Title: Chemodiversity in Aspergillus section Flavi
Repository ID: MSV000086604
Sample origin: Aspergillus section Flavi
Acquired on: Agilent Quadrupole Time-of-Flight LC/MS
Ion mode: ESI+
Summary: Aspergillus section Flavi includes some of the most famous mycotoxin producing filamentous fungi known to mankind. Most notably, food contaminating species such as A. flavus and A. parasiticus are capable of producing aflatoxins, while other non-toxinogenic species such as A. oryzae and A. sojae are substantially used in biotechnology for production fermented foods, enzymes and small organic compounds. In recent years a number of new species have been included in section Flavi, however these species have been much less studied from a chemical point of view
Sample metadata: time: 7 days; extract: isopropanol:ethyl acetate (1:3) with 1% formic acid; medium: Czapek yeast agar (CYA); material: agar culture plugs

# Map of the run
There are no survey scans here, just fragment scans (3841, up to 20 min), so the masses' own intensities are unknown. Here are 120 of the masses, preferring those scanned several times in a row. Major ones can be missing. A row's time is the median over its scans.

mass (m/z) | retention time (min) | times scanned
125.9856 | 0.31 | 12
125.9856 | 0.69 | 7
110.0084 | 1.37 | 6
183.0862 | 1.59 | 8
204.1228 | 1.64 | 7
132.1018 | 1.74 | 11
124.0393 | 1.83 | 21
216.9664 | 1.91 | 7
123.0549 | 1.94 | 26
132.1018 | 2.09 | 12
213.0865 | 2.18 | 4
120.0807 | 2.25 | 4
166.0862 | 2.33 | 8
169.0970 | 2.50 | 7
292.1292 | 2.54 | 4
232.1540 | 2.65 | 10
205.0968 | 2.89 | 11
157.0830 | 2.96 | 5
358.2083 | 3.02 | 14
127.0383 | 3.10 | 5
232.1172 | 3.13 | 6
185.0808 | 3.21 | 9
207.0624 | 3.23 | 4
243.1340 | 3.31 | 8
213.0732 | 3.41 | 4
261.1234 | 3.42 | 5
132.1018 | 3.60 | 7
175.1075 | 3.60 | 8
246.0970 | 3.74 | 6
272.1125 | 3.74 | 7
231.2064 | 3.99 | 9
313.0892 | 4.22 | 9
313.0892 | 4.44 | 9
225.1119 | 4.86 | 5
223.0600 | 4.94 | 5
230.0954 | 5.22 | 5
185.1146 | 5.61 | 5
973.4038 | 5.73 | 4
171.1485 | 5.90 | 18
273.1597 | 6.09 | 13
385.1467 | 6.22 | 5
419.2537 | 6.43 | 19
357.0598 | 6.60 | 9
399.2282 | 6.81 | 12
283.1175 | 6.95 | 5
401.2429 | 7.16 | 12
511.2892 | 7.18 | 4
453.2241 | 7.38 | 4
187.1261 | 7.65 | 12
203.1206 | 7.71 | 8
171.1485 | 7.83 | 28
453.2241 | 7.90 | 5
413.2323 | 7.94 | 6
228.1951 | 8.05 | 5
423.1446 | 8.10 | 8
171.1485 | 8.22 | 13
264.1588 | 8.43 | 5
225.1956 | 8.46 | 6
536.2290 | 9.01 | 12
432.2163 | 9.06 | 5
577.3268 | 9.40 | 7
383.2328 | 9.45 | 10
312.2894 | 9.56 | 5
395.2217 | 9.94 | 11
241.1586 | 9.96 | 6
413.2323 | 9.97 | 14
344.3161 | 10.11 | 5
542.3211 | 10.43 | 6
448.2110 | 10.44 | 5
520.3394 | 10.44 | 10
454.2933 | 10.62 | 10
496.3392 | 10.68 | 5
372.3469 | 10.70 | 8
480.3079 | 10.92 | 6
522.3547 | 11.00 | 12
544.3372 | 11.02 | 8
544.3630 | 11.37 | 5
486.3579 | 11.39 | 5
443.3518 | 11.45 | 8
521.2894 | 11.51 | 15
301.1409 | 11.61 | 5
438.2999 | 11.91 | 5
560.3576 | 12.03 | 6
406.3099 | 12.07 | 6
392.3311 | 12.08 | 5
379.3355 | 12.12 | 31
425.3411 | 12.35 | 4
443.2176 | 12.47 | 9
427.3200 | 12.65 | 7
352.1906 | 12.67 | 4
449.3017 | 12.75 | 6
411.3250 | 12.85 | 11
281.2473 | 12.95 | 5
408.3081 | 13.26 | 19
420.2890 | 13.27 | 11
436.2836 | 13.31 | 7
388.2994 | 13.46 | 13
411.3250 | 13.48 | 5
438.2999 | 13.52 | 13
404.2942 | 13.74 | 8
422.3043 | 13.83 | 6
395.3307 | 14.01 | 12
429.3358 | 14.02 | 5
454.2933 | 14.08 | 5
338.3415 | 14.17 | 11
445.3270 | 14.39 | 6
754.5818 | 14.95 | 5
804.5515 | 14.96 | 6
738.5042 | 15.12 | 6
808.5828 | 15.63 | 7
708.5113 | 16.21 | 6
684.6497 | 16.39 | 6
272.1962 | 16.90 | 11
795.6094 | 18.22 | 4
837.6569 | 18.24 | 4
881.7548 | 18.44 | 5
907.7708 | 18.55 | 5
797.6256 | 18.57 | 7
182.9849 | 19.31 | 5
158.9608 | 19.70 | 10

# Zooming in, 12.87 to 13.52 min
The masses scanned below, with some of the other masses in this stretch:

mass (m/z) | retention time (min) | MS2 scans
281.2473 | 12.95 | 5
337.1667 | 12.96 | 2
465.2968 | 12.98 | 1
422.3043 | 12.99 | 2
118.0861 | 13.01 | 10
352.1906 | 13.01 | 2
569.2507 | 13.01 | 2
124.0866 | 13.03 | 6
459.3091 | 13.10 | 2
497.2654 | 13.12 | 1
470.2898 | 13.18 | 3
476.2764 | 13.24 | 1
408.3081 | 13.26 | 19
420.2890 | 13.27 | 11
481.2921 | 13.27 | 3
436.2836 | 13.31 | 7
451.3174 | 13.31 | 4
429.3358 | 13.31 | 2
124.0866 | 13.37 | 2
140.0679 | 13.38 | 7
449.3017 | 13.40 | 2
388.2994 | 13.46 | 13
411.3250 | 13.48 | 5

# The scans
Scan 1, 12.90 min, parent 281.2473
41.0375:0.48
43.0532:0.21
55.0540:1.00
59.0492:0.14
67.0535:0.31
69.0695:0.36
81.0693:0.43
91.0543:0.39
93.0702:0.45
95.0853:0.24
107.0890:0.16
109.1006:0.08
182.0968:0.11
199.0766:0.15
Tentatively the lipid FA 18:2 (C18H32O2, [M+H]+). (p = 0.53).
Peaks:
- 41.0375 C3H5+
- 43.0532 C3H7+
- 55.0540 C4H7+
- 59.0492 C3H7O+
- 67.0535 C5H7+
- 69.0695 C5H9+
- 81.0693 C6H9+
- 91.0543 C7H7+
- 93.0702 C7H9+
- 95.0853 C7H11+
- 109.1006 C8H13+

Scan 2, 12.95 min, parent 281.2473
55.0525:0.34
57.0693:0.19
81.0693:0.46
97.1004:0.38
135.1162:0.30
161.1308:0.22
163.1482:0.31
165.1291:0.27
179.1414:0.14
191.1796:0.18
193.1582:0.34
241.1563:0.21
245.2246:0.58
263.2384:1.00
Composition C18H33O2+; not identified further.

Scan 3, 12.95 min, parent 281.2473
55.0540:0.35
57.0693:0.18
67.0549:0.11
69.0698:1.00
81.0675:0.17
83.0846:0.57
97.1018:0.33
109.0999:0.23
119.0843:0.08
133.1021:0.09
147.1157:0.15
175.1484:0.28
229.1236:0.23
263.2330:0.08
C18H33O2+; most likely C18H32O2 as [M+H]+. No structure assigned. (p = 0.78).
Peaks:
- 55.0540 C4H7+
- 57.0693 C4H9+
- 67.0549 C5H7+
- 69.0698 C5H9+
- 83.0846 C6H11+
- 97.1018 C7H13+
- 119.0843 C9H11+
- 147.1157 C11H15+

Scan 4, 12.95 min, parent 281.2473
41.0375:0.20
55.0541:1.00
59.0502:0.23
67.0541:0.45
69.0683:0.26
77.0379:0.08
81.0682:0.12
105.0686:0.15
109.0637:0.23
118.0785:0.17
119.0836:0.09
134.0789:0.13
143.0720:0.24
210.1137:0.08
Tentatively the lipid FA 18:2 (C18H32O2, [M+H]+). (p = 0.52).
Peaks:
- 41.0375 C3H5+
- 55.0541 C4H7+
- 67.0541 C5H7+
- 77.0379 C6H5+
- 109.0637 C7H9O+

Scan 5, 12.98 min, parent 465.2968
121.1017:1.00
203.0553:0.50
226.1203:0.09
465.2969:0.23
Tentatively the lipid LPA 20:1 (C23H45O7P, [M+H]+). (p = 0.51).
Peaks:
- 121.1017 C9H13+
- 465.2969 C23H46O7P+ (precursor)

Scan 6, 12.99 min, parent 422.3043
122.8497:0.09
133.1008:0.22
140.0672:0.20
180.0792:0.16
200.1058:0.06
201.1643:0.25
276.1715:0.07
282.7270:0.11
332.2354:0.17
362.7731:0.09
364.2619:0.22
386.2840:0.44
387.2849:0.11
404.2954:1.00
Ion formula probably C28H40NO2+. (p = 0.86).
Peaks:
- 133.1008 C10H13+
- 200.1058 C13H14NO+
- 201.1643 C15H21+
- 332.2354 C24H30N+ loss of C4H10O2
- 364.2619 C25H34NO+ loss of C3H6O
- 386.2840 C28H36N+ loss of 2 H2O
- 404.2954 C28H38NO+ loss of H2O

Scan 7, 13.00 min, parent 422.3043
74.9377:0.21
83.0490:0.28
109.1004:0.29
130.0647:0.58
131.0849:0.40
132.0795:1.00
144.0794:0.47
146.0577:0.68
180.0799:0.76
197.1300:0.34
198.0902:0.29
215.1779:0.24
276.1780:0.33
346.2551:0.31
Ion formula probably C28H40NO2+.

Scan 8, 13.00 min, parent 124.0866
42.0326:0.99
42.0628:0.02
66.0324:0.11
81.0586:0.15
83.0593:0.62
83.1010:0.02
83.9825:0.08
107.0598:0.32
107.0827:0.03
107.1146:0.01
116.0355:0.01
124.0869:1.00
Composition C6H10N3+; not identified further. A better scan would help confirm this.

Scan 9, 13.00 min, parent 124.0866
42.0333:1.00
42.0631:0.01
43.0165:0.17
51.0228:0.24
C6H10N3+; most likely C6H9N3 as [M+H]+. No structure assigned. (p = 0.78).
Structure candidates for C6H9N3 [M+H]+, most likely first:
- benzene-1,3,5-triamine, Nc1cc(N)cc(N)c1: 0.28
- 3,3'-Iminobispropanenitrile, N#CCCNCCC#N: 0.05
- 2-amino-4,6-dimethylpyrimidine, Cc1cc(C)nc(N)n1: 0.04
- other: 0.63
Peaks:
- 42.0333 C2H4N+ loss of C4H6N2
- 51.0228 C4H3+ loss of C2H7N3

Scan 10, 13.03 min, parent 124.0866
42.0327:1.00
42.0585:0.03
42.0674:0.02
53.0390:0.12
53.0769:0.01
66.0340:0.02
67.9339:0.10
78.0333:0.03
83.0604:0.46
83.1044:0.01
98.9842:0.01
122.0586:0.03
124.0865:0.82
Composition C6H10N3+; not identified further. A better scan would help confirm this.

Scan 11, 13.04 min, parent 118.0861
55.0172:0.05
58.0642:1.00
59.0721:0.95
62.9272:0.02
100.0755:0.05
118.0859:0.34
Composition C5H12NO2+; not identified further. (p = 1.00).
Peaks:
- 55.0172 C3H3O+
- 58.0642 C3H8N+ loss of C2H4O2
- 100.0755 C5H10NO+ loss of H2O
- 118.0859 C5H12NO2+ (precursor)

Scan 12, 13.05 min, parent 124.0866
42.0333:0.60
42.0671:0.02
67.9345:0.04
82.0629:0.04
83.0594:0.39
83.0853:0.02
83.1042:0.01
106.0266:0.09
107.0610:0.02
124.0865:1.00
Composition C6H10N3+; not identified further. (p = 1.00).
Peaks:
- 42.0333 C2H4N+ loss of C4H6N2
- 83.0594 C4H7N2+ loss of C2H3N
- 124.0865 C6H10N3+ (precursor)

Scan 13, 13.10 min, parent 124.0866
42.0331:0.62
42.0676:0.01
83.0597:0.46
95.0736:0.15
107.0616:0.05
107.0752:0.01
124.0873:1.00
Composition C6H10N3+; not identified further. (p = 1.00).
Peaks:
- 42.0331 C2H4N+ loss of C4H6N2
- 83.0597 C4H7N2+ loss of C2H3N
- 124.0873 C6H10N3+ (precursor)

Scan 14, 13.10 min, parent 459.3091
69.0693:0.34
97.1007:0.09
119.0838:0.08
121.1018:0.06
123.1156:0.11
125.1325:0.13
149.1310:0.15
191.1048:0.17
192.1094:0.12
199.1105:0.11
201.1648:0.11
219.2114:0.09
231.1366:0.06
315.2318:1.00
C28H43O5+; most likely C28H42O5 as [M+H]+. No structure assigned. (p = 0.89). Likely class: Prenol lipids.
Structure candidates for C28H42O5 [M+H]+, most likely first:
- Chaxine B, CC(C)C(C)C=CC(C)C1CCC2C(=CC(=O)OC3(C)CCC(O)CC3=O)C(=O)CCC21C: 0.41
- CC(C)C(C)C=CC(C)C1CCC2C(=CC(=O)OC3CCC(C)(O)C(=O)C3)C(=O)CCC21C: 0.16
- other: 0.43
Peaks:
- 69.0693 C5H9+
- 97.1007 C7H13+
- 121.1018 C9H13+
- 125.1325 C9H17+
- 199.1105 C14H15O+
- 231.1366 C15H19O2+
- 315.2318 C21H31O2+

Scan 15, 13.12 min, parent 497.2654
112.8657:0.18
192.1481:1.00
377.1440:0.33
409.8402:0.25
Appears at about the same time as scan 14, and the two masses fit one molecule, C28H42O5, as [M+H]+ there and [M+K]+ here. So this ion is probably C28H42KO5+.

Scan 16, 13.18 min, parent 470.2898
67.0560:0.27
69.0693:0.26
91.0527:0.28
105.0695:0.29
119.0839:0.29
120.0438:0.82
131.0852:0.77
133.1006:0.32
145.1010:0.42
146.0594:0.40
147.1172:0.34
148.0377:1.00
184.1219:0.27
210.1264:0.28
Ion formula probably C28H40NO5+. (p = 0.59).
Peaks:
- 69.0693 C5H9+
- 105.0695 C8H9+
- 120.0438 C7H6NO+
- 131.0852 C10H11+
- 133.1006 C10H13+
- 145.1010 C11H13+
- 146.0594 C9H8NO+
- 147.1172 C11H15+
- 210.1264 C15H16N+

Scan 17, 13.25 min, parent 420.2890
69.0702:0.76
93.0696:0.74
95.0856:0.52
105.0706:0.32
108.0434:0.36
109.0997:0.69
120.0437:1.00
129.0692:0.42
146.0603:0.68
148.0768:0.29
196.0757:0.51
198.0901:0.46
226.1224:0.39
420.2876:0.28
Ion formula probably C28H38NO2+. A better scan would help confirm this. (p = 0.73).
Peaks:
- 69.0702 C5H9+
- 93.0696 C7H9+
- 95.0856 C7H11+
- 105.0706 C8H9+
- 108.0434 C6H6NO+
- 120.0437 C7H6NO+
- 129.0692 C10H9+
- 146.0603 C9H8NO+
- 196.0757 C13H10NO+
- 198.0901 C13H12NO+
- 226.1224 C15H16NO+
- 420.2876 C28H38NO2+ (precursor)

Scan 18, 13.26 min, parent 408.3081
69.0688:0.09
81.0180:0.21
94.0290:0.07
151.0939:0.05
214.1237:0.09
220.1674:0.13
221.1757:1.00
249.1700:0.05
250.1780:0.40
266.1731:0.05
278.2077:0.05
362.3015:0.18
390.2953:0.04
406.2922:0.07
Precursor loses CH2O2 to 362.3015. Low-mass fragments fit 94.0290 C5H4NO+. Formula: undetermined. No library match.

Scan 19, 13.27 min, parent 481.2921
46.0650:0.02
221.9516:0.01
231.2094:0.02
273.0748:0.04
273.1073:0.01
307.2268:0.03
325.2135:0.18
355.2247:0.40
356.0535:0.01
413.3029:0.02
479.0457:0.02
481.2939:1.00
C28H42NaO5+; most likely C28H42O5 as [M+Na]+. No structure assigned. A better scan would help confirm this. (p = 0.73).
Structure candidates for C28H42O5 [M+Na]+, most likely first:
- Chaxine B, CC(C)C(C)C=CC(C)C1CCC2C(=CC(=O)OC3(C)CCC(O)CC3=O)C(=O)CCC21C: 0.29
- other: 0.71
Peaks:
- 231.2094 C17H27+
- 307.2268 C19H31O3+
- 325.2135 C20H30NaO2+
- 481.2939 C28H42NaO5+ (precursor)

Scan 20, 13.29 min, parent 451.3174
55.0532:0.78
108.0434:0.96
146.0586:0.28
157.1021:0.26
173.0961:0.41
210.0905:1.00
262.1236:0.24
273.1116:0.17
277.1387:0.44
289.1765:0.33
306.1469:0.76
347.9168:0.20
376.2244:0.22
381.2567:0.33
Composition C28H44NaO3+; not identified further. Another ion of the same compound would help confirm this. Much of the strong signal is not assigned to this ion.

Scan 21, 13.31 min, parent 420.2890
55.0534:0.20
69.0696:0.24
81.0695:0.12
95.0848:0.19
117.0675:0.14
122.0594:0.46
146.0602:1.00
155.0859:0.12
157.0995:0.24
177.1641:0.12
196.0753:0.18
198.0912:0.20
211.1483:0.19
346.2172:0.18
Ion formula probably C28H38NO2+. (p = 0.75).
Peaks:
- 55.0534 C4H7+
- 69.0696 C5H9+
- 81.0695 C6H9+
- 95.0848 C7H11+
- 122.0594 C7H8NO+
- 146.0602 C9H8NO+
- 155.0859 C12H11+
- 177.1641 C13H21+
- 196.0753 C13H10NO+
- 198.0912 C13H12NO+
- 211.1483 C16H19+
- 346.2172 C24H28NO+ loss of C4H10O

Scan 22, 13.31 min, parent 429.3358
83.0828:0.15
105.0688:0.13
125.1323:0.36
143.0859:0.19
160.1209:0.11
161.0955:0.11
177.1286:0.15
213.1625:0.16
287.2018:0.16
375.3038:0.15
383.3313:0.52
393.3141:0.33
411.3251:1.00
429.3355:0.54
Composition C28H45O3+; not identified further. (p = 1.00).
Peaks:
- 105.0688 C8H9+
- 125.1323 C9H17+
- 143.0859 C11H11+
- 161.0955 C11H13O+
- 213.1625 C16H21+
- 375.3038 C28H39+ loss of 3 H2O
- 383.3313 C27H43O+ loss of CH2O2
- 393.3141 C28H41O+ loss of 2 H2O
- 411.3251 C28H43O2+ loss of H2O
- 429.3355 C28H45O3+ (precursor)

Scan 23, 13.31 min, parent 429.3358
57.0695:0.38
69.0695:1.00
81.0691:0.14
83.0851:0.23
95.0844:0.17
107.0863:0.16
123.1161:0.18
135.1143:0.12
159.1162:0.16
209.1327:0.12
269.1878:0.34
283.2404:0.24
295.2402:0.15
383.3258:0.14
C28H45O3+; most likely C28H44O3 as [M+H]+. No structure assigned. (p = 0.75). Likely class: Steroids and steroid derivatives.
Structure candidates for C28H44O3 [M+H]+, most likely first:
- CC(C)C(C)C=CC(C)C1CCC2C3=CC(O)C45CC(O)CCC4(C)C3(CCC21C)O5: 0.04
- Ananstrep C, CC(C)C(C)C=CC(C)C1CCC2C3=C(CCC21C)C1(C)CCC(O)CC12OC2C3O: 0.04
- Ergosterol peroxide, CC(C)C(C)C=CC(C)C1CCC2C1(C)CCC1C23C=CC2(CC(O)CCC12C)OO3: 0.03
- other: 0.89
Peaks:
- 57.0695 C4H9+
- 69.0695 C5H9+
- 81.0691 C6H9+
- 83.0851 C6H11+
- 95.0844 C7H11+
- 123.1161 C9H15+
- 159.1162 C12H15+
- 209.1327 C16H17+
- 283.2404 C21H31+

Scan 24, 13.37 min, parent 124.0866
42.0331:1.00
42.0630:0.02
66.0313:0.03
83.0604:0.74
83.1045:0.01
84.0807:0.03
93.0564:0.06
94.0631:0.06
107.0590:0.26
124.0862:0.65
Composition C6H10N3+; not identified further. (p = 1.00).
Peaks:
- 42.0331 C2H4N+ loss of C4H6N2
- 83.0604 C4H7N2+ loss of C2H3N
- 124.0862 C6H10N3+ (precursor)

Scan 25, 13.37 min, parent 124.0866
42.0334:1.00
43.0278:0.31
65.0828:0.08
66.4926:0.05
C6H10N3+; most likely C6H9N3 as [M+H]+. No structure assigned. (p = 0.78).
Structure candidates for C6H9N3 [M+H]+, most likely first:
- benzene-1,3,5-triamine, Nc1cc(N)cc(N)c1: 0.34
- benzene-1,2,4-triamine, Nc1ccc(N)c(N)c1: 0.06
- 3,3'-Iminobispropanenitrile, N#CCCNCCC#N: 0.05
- 2-amino-4,6-dimethylpyrimidine, Cc1cc(C)nc(N)n1: 0.04
- other: 0.51
Peaks:
- 42.0334 C2H4N+ loss of C4H6N2

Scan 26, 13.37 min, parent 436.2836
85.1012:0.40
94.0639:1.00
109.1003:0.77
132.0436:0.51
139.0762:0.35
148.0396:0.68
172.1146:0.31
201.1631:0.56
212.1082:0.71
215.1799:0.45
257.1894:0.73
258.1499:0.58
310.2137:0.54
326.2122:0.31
Ion formula probably C28H38NO3+. A better scan would help confirm this.

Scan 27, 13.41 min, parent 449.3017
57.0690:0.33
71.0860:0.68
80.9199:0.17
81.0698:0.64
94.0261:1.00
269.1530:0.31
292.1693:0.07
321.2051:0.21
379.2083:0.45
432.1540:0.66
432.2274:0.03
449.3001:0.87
Ion formula probably C28H42NaO3+. Another ion of the same compound would help confirm this.

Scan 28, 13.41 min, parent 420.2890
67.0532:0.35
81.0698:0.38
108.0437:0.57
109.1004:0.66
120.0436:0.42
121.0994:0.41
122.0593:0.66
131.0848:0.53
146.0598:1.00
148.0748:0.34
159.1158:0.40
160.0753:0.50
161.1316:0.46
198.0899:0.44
Ion formula probably C28H38NO2+. (p = 0.57).
Peaks:
- 67.0532 C5H7+
- 81.0698 C6H9+
- 108.0437 C6H6NO+
- 109.1004 C8H13+
- 120.0436 C7H6NO+
- 122.0593 C7H8NO+
- 131.0848 C10H11+
- 146.0598 C9H8NO+
- 148.0748 C9H10NO+
- 159.1158 C12H15+
- 160.0753 C10H10NO+
- 161.1316 C12H17+

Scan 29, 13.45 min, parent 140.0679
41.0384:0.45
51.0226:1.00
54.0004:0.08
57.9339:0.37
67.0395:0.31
Ion formula probably C5H11NNaO2+. (p = 0.51).
Structure candidates for C5H11NO2 [M+Na]+, most likely first:
- Isovaline, CCC(C)(N)C(=O)O: 0.28
- other: 0.72
Peaks:
- 41.0384 C3H5+ loss of C2H6NNaO2
- 51.0226 C4H3+

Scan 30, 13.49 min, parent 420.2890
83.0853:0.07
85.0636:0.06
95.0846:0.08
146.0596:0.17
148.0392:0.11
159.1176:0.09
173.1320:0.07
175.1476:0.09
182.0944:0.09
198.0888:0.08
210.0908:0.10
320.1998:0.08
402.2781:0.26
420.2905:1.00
Ion formula probably C28H38NO2+. (p = 0.57).
Structure candidates for C28H37NO2 [M+H]+, most likely first:
- CC(=O)C1CCC2C3CCC4CC(O)(C#Cc5ccccn5)CCC4(C)C3CCC12C: 0.08
- CC(C)(O)C1CC2CC23C(CCC2(C)C3CCC3Cc4c([nH]c5ccccc45)C32C)O1: 0.04
- CC(=O)C1CCC2C3CCC4CC(O)(C#Cc5cccnc5)CCC4(C)C3CCC12C: 0.04
- other: 0.84
Peaks:
- 83.0853 C6H11+
- 95.0846 C7H11+
- 146.0596 C9H8NO+
- 148.0392 C8H6NO2+
- 173.1320 C13H17+
- 175.1476 C13H19+
- 210.0908 C14H12NO+
- 320.1998 C22H26NO+
- 402.2781 C28H36NO+ loss of H2O
- 420.2905 C28H38NO2+ (precursor)

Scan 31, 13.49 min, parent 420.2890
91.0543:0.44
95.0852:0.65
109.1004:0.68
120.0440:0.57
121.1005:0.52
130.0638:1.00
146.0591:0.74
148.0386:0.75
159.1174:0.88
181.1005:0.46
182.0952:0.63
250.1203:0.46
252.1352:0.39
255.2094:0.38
Ion formula probably C28H38NO2+. A better scan would help confirm this. (p = 0.72).
Peaks:
- 91.0543 C7H7+
- 95.0852 C7H11+
- 109.1004 C8H13+
- 120.0440 C7H6NO+
- 121.1005 C9H13+
- 146.0591 C9H8NO+
- 148.0386 C8H6NO2+
- 159.1174 C12H15+
- 181.1005 C14H13+
- 182.0952 C13H12N+
- 255.2094 C19H27+

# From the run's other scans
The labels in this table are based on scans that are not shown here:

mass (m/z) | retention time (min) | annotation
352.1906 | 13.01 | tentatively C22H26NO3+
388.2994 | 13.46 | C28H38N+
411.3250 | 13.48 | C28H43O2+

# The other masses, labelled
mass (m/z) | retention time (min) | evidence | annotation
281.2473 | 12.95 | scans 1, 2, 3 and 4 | tentatively FA 18:2, C18H32O2 [M+H]+
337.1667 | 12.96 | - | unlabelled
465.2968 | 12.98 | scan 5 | tentatively LPA 20:1, C23H45O7P [M+H]+
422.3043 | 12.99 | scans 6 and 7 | tentatively C28H40NO2+
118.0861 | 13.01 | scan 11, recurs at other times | C5H12NO2+ (perhaps background, or a peak's tail)
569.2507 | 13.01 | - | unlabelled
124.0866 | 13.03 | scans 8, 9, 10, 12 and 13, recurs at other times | probably C6H9N3 [M+H]+ (perhaps background, or a peak's tail)
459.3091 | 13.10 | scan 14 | probably C28H42O5 [M+H]+
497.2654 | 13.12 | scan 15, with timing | probably [M+K]+ of the molecule that gives 459.3091 (C28H42O5)
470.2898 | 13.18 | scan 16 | tentatively C28H40NO5+
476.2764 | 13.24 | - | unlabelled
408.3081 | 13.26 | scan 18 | unlabelled
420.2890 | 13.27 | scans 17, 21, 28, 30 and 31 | tentatively C28H38NO2+
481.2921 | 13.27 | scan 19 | probably C28H42O5 [M+Na]+
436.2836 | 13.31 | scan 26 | tentatively C28H38NO3+
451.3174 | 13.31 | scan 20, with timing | probably [M+Na]+ of the molecule that gives 429.3358 (C28H44O3)
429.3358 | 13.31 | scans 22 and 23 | probably C28H44O3 [M+H]+
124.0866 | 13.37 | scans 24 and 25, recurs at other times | probably C6H9N3 [M+H]+ (perhaps background, or a peak's tail)
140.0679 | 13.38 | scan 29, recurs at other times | tentatively C5H11NNaO2+ (perhaps background, or a peak's tail)
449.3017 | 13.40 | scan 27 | tentatively C28H42NaO3+

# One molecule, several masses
- At 13.10 min, 2 masses probably come from one molecule, C28H42O5: 459.3091 [M+H]+ and 497.2654 [M+K]+.
- At 13.31 min, 2 masses probably come from one molecule, C28H44O3: 429.3358 [M+H]+ and 451.3174 [M+Na]+.